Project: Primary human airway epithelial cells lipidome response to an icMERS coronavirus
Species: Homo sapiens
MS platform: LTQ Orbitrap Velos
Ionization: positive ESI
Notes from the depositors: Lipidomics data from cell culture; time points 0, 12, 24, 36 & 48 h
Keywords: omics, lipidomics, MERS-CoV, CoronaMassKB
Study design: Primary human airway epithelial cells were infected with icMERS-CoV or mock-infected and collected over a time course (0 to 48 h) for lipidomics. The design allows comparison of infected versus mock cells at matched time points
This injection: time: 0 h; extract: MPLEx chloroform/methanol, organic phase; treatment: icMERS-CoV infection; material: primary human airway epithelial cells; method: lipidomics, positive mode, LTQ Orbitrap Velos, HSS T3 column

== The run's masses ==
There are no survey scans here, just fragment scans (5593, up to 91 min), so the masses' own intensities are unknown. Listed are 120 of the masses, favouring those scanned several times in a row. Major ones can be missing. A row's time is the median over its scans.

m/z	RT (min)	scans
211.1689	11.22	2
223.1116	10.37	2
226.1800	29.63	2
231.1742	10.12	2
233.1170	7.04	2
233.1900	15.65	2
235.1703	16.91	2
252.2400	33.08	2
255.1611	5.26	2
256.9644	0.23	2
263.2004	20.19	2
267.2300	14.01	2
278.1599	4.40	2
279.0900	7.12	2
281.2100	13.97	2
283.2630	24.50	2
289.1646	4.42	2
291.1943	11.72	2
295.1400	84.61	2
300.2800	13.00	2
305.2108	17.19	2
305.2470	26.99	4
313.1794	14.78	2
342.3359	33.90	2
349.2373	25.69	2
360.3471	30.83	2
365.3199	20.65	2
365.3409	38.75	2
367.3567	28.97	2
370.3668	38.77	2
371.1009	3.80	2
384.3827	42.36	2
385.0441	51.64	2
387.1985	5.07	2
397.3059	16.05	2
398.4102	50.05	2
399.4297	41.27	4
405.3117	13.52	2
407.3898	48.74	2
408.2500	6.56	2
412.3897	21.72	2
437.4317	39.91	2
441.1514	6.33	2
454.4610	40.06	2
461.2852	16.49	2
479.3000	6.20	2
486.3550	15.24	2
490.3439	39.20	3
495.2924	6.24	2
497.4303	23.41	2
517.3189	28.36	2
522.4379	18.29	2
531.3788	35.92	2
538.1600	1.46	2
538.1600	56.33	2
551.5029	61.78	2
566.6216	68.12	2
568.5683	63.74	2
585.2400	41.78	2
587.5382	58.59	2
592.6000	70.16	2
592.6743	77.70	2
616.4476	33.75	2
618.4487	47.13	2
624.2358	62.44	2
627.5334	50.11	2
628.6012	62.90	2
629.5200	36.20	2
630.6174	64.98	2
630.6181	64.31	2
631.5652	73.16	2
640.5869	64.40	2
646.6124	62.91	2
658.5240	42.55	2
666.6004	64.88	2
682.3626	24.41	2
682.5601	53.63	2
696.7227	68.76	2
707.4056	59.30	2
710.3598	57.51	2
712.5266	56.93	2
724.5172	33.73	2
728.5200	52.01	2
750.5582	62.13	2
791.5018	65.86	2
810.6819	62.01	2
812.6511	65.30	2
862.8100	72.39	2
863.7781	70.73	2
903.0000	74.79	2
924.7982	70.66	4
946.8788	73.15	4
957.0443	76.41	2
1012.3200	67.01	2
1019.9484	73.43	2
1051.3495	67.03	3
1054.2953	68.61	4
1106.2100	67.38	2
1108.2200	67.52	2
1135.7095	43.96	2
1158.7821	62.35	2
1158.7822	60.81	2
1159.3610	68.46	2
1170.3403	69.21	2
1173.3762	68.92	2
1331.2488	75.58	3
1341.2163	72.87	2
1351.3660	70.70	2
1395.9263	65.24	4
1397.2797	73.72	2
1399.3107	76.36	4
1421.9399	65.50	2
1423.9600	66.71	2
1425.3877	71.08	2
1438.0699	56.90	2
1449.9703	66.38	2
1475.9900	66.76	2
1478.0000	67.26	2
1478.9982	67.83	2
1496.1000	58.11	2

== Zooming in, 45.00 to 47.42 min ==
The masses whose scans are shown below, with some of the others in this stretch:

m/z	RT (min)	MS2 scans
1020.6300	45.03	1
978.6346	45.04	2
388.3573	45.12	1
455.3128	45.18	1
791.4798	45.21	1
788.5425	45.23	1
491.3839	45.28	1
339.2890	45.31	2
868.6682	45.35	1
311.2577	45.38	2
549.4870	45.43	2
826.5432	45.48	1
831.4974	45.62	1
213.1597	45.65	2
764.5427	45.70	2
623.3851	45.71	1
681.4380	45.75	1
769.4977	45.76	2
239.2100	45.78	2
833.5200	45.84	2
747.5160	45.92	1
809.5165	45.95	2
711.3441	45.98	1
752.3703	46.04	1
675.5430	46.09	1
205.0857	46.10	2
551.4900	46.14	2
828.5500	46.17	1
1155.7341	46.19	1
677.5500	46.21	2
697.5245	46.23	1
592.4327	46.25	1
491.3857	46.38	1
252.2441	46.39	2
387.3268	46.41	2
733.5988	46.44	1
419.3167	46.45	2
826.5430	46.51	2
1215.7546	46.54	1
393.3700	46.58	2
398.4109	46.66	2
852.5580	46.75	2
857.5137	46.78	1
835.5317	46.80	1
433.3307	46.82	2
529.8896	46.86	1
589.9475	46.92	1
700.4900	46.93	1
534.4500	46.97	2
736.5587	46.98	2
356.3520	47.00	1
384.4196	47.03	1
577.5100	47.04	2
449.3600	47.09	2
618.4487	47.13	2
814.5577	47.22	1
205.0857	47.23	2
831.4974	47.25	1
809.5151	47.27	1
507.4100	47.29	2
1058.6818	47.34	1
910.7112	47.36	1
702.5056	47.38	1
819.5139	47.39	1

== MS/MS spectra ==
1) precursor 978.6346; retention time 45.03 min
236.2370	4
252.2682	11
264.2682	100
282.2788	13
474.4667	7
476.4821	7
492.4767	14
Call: C50H92NO17+; most likely C50H93NO18 as [M+H-H2O]+. No structure assigned. (p = 0.99). Likely class: Sphingolipids.
Candidates for C50H93NO18 [M+H-H2O]+, with the chance of each:
CCCCCCCCCCCCCC=CC(O)C(COC1OC(CO)C(OC2OC(CO)C(OC3OC(CO)C(O)C(O)C3O)C(O)C2O)C(O)C1O)NC(=O)CCCCCCCCCCCCC, p=0.24
iGb3Cer d18:1/14:0, CCCCCCCCCCCCCC=CC(O)C(COC1OC(CO)C(OC2OC(CO)C(O)C(OC3OC(CO)C(O)C(O)C3O)C2O)C(O)C1O)NC(=O)CCCCCCCCCCCCC, p=0.14
not listed, p=0.62
Peak assignments:
236.2370 = C16H30N+
252.2682 = C17H34N+
264.2682 = C18H34N+
282.2788 = C18H36NO+
474.4667 = C32H60NO+
476.4821 = C32H62NO+
492.4767 = C32H62NO2+

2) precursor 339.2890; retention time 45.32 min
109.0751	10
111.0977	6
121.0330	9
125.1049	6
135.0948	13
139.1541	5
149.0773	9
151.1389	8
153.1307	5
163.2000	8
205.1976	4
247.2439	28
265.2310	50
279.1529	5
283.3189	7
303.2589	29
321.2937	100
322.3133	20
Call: Composition C21H39O3+; not identified further. This scan alone may not settle the call. Some main peaks are unassigned, so the spectrum may be mixed.

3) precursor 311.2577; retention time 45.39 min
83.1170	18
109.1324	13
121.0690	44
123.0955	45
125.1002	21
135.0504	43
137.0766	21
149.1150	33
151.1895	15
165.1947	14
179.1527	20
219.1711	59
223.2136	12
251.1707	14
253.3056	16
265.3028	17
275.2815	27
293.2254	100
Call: Ion formula probably C19H35O3+. Some main peaks are unassigned, so the spectrum may be mixed.

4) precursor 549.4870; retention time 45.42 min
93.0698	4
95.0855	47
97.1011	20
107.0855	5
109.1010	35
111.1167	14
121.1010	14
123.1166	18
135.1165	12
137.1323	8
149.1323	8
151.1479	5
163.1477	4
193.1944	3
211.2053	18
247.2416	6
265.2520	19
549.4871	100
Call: C35H65O4+; most likely C35H66O5 as [M+H-H2O]+. No structure assigned. (p = 0.89).
Peak assignments:
93.0698 = C7H9+
95.0855 = C7H11+
97.1011 = C7H13+
107.0855 = C8H11+
109.1010 = C8H13+
111.1167 = C8H15+
121.1010 = C9H13+
123.1166 = C9H15+
135.1165 = C10H15+
137.1323 = C10H17+
149.1323 = C11H17+
151.1479 = C11H19+
163.1477 = C12H19+
193.1944 = C14H25+
211.2053 = C14H27O+
247.2416 = C18H31+
265.2520 = C18H33O+
549.4871 = C35H65O4+ (precursor)

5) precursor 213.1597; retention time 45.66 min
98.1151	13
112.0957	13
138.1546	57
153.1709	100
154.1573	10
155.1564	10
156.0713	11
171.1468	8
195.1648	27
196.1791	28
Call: Composition C11H21N2O2+; not identified further. This scan alone may not settle the call. Some main peaks are unassigned, so the spectrum may be mixed.

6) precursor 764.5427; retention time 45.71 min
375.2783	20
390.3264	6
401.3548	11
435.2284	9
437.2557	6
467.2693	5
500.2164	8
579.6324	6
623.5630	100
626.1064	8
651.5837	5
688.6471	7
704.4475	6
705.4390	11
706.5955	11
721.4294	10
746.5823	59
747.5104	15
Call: Ion formula probably C40H79NO10P+. This scan alone may not settle the call.

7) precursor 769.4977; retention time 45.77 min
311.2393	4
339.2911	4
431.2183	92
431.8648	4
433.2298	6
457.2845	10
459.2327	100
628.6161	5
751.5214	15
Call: Ion formula probably C40H75NaO10P+.
Peak assignments:
459.2327 = C19H40O10P+

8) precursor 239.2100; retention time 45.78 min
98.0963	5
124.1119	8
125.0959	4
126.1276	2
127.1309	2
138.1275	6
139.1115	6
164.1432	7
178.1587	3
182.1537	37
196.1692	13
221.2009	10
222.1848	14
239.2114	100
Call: C14H27N2O+; most likely C14H26N2O as [M+H]+. No structure assigned. (p = 0.72).
Peak assignments:
98.0963 = C6H12N+ (C8H15NO lost)
124.1119 = C8H14N+ (C6H13NO lost)
125.0959 = C8H13O+ (C6H14N2 lost)
126.1276 = C8H16N+ (C6H11NO lost)
138.1275 = C9H16N+ (C5H11NO lost)
139.1115 = C9H15O+ (C5H12N2 lost)
164.1432 = C11H18N+ (C3H9NO lost)
178.1587 = C12H20N+ (C2H7NO lost)
182.1537 = C11H20NO+ (C3H7N lost)
196.1692 = C12H22NO+ (C2H5N lost)
221.2009 = C14H25N2+ (H2O lost)
222.1848 = C14H24NO+ (NH3 lost)
239.2114 = C14H27N2O+ (precursor)

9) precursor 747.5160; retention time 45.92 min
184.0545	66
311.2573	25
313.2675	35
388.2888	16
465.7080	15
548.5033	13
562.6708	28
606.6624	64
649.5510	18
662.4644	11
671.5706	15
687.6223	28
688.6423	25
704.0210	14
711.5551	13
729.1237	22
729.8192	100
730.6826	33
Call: Ion formula probably C40H76O10P+. Some main peaks are unassigned, so the spectrum may be mixed.

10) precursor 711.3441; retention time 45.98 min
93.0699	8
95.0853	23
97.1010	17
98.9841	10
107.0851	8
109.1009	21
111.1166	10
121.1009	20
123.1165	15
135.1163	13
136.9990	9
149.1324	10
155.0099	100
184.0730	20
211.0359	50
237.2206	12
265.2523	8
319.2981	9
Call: By mass alone: 149.1324 C11H17+, 135.1163 C10H15+, 123.1165 C9H15+, 121.1009 C9H13+, 111.1166 C8H15+, 109.1009 C8H13+, 107.0851 C8H11+, 97.1010 C7H13+, 95.0853 C7H11+, 93.0699 C7H9+.

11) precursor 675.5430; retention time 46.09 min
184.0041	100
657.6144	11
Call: Composition C37H76N2O6P+; not identified further. Another ion of the same compound would help confirm this.

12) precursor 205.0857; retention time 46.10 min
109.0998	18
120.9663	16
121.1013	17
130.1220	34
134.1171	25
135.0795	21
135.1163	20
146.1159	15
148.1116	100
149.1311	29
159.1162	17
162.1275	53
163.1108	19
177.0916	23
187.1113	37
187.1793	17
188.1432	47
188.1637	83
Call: Ion formula probably C12H13O3+. This spectrum alone may not be enough to confirm it.

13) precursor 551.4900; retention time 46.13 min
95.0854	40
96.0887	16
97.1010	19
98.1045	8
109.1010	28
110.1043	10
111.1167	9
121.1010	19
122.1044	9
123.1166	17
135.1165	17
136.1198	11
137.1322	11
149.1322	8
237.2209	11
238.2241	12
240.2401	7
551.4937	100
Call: By mass alone: 149.1322 C11H17+, 137.1322 C10H17+, 135.1165 C10H15+, 123.1166 C9H15+, 121.1010 C9H13+, 111.1167 C8H15+, 109.1010 C8H13+, 97.1010 C7H13+, 95.0854 C7H11+.

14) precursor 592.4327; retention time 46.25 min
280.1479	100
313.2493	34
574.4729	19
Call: Ion formula probably C31H63NO7P+. This scan alone may not settle the call.

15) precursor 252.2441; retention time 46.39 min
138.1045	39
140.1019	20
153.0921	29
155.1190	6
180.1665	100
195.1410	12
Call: Composition C15H30N3+; not identified further. This scan alone may not settle the call. Some main peaks are unassigned, so the spectrum may be mixed.

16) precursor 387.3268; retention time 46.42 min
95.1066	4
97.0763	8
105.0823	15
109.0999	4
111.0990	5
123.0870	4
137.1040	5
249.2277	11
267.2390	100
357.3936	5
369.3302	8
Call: Composition C26H43O2+; not identified further. This scan alone may not settle the call. Some main peaks are unassigned, so the spectrum may be mixed.

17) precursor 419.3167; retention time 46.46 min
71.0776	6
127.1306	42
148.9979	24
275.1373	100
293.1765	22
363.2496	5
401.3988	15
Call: Composition C26H43O4+; not identified further. This scan alone may not settle the call. Some main peaks are unassigned, so the spectrum may be mixed.

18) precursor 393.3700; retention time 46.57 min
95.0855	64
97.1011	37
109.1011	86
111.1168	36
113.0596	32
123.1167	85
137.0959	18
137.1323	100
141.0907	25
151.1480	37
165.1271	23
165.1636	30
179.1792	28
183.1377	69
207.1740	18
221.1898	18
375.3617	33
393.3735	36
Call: Ion formula probably C26H49O2+. (p = 0.82).
Peak assignments:
95.0855 = C7H11+
97.1011 = C7H13+
109.1011 = C8H13+
111.1168 = C8H15+
113.0596 = C6H9O2+
123.1167 = C9H15+
137.0959 = C9H13O+
137.1323 = C10H17+
141.0907 = C8H13O2+
151.1480 = C11H19+
165.1271 = C11H17O+
165.1636 = C12H21+
179.1792 = C13H23+
183.1377 = C11H19O2+
207.1740 = C14H23O+ (C12H26O lost)
221.1898 = C15H25O+ (C11H24O lost)
375.3617 = C26H47O+ (H2O lost)
393.3735 = C26H49O2+ (precursor)

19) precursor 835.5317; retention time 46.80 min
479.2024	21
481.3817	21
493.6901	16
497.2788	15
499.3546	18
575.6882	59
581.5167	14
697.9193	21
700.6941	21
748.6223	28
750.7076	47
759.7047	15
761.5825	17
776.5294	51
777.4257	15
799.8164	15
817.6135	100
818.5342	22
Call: Ion formula probably C48H76NaO10+. Some main peaks are unassigned, so the spectrum may be mixed.

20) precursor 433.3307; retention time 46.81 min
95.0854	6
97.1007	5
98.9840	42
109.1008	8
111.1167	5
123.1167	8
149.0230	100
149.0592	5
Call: Ion formula probably C27H45O4+. (p = 0.58).
Candidates for C27H44O4 [M+H]+, with the chance of each:
2-O-decyl 1-O-nonyl benzene-1,2-dicarboxylate, CCCCCCCCCCOC(=O)c1ccccc1C(=O)OCCCCCCCCC, p=0.16
not listed, p=0.84
Peak assignments:
95.0854 = C7H11+
97.1007 = C7H13+
109.1008 = C8H13+
111.1167 = C8H15+
123.1167 = C9H15+
149.0230 = C8H5O3+
149.0592 = C9H9O2+

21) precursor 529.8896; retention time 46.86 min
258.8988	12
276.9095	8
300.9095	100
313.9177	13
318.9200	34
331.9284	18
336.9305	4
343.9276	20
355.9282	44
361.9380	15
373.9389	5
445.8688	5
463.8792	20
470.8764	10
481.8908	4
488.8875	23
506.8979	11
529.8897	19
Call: Likely inorganic or metal-containing ion. (p = 0.80)

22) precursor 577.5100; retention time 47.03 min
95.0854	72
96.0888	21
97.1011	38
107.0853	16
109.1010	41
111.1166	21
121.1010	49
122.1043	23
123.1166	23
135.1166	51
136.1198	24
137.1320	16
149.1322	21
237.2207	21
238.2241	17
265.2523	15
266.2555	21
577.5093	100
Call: Candidate ion formulas, none certain: C37H70O2P+ 0.81. By mass alone: 149.1322 C11H17+, 137.1320 C10H17+, 135.1166 C10H15+, 123.1166 C9H15+, 121.1010 C9H13+, 111.1166 C8H15+, 109.1010 C8H13+, 107.0853 C8H11+, 97.1011 C7H13+, 95.0854 C7H11+.

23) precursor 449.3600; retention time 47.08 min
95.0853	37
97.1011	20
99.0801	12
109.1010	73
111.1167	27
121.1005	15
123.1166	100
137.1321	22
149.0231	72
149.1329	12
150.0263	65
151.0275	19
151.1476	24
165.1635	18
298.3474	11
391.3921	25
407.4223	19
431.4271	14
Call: By mass alone: 165.1635 C12H21+, 151.1476 C11H19+, 149.1329 C11H17+, 137.1321 C10H17+, 123.1166 C9H15+, 121.1005 C9H13+, 111.1167 C8H15+, 109.1010 C8H13+, 97.1011 C7H13+, 95.0853 C7H11+.

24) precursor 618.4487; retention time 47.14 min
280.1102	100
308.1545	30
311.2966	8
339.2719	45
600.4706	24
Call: Likely the lipid PE O-28:2 (C33H64NO7P, [M+H]+). This scan alone may not settle the call. (p = 0.90).
Peak assignments:
280.1102 = C14H19NO3P+

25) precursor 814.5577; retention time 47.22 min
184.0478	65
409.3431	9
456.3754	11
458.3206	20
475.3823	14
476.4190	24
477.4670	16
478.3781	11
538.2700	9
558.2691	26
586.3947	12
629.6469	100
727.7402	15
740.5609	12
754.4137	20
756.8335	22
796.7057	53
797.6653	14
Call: Ion formula probably C44H81NO10P+. Another ion of the same compound would help confirm this.

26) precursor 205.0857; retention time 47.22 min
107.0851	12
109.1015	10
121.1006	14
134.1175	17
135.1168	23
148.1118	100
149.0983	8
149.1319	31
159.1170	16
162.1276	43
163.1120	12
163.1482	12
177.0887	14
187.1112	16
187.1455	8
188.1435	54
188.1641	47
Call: Ion formula probably C12H13O3+. This spectrum alone may not be enough to confirm it.

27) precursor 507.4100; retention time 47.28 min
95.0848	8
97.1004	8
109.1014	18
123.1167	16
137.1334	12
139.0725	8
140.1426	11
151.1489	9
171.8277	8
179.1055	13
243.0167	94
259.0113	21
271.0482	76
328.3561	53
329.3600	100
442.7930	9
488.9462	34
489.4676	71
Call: By mass alone: 140.1426 C9H18N+, 123.1167 C9H15+, 109.1014 C8H13+, 97.1004 C7H13+, 95.0848 C7H11+.

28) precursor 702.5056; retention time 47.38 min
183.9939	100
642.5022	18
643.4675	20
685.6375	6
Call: C38H73NO8P+; most likely C38H72NO8P as [M+H]+. No structure assigned. This scan alone may not settle the call. (p = 0.91).
Peak assignments:
643.4675 = C36H68O7P+ (C2H5NO lost)

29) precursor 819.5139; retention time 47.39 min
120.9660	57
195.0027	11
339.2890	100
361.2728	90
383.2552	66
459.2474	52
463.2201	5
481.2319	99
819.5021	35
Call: C44H77NaO10P+; most likely C44H77O10P as [M+Na]+. No structure assigned. (p = 0.73).
Peak assignments:
195.0027 = C3H9NaO6P+
339.2890 = C21H39O3+
361.2728 = C23H37O3+
459.2474 = C21H41NaO7P+
463.2201 = C23H37NaO6P+
481.2319 = C23H39NaO7P+

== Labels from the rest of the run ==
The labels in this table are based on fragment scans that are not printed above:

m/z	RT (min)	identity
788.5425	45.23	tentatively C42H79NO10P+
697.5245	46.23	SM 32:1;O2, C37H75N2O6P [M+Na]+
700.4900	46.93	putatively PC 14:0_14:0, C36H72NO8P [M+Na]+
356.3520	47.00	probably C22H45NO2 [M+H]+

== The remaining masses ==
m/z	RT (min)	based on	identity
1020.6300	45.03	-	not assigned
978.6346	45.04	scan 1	probably C50H93NO18 [M+H-H2O]+
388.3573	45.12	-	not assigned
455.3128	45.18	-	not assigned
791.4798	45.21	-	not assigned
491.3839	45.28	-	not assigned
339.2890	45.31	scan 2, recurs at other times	probably C21H39O3+ (the spectrum may be mixed) (perhaps background, or a peak's tail)
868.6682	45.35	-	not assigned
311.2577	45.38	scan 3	tentatively C19H35O3+ (the spectrum may be mixed)
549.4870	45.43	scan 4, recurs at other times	probably C35H66O5 [M+H-H2O]+ (perhaps background, or a peak's tail)
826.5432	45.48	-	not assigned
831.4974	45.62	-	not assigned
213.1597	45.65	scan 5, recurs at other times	probably C11H21N2O2+ (the spectrum may be mixed) (perhaps background, or a peak's tail)
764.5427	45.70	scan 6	tentatively C40H79NO10P+
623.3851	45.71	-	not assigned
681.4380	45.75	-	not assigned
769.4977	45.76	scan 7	tentatively C40H75NaO10P+
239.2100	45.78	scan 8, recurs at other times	probably C14H26N2O [M+H]+ (perhaps background, or a peak's tail)
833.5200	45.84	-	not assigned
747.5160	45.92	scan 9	tentatively C40H76O10P+ (the spectrum may be mixed)
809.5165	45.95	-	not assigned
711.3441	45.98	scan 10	not assigned
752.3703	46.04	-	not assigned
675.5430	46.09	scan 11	probably C37H76N2O6P+
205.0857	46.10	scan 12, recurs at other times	tentatively C12H13O3+ (perhaps background, or a peak's tail)
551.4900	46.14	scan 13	not assigned
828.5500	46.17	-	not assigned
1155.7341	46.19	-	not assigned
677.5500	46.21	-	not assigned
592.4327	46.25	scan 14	tentatively C31H63NO7P+
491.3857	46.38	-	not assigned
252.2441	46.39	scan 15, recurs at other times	probably C15H30N3+ (the spectrum may be mixed) (perhaps background, or a peak's tail)
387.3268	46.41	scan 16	probably C26H43O2+ (the spectrum may be mixed)
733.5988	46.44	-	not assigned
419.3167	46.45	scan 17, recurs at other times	probably C26H43O4+ (the spectrum may be mixed) (perhaps background, or a peak's tail)
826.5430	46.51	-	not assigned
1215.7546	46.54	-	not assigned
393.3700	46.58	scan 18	tentatively C26H49O2+
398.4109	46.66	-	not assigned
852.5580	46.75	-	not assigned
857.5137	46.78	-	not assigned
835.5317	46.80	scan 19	tentatively C48H76NaO10+ (the spectrum may be mixed)
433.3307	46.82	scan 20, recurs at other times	tentatively C27H45O4+ (perhaps background, or a peak's tail)
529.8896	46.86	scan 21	probably an inorganic or metal-containing ion
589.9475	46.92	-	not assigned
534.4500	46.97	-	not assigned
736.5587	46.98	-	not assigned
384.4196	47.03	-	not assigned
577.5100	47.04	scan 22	not assigned
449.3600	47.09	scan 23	not assigned
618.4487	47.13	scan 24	likely PE O-28:2, C33H64NO7P [M+H]+
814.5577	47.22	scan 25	tentatively C44H81NO10P+
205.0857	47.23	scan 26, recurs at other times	tentatively C12H13O3+ (perhaps background, or a peak's tail)
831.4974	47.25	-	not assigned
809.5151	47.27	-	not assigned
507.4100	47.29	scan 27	not assigned
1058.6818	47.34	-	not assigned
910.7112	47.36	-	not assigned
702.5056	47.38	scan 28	probably C38H72NO8P [M+H]+
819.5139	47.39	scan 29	probably C44H77O10P [M+Na]+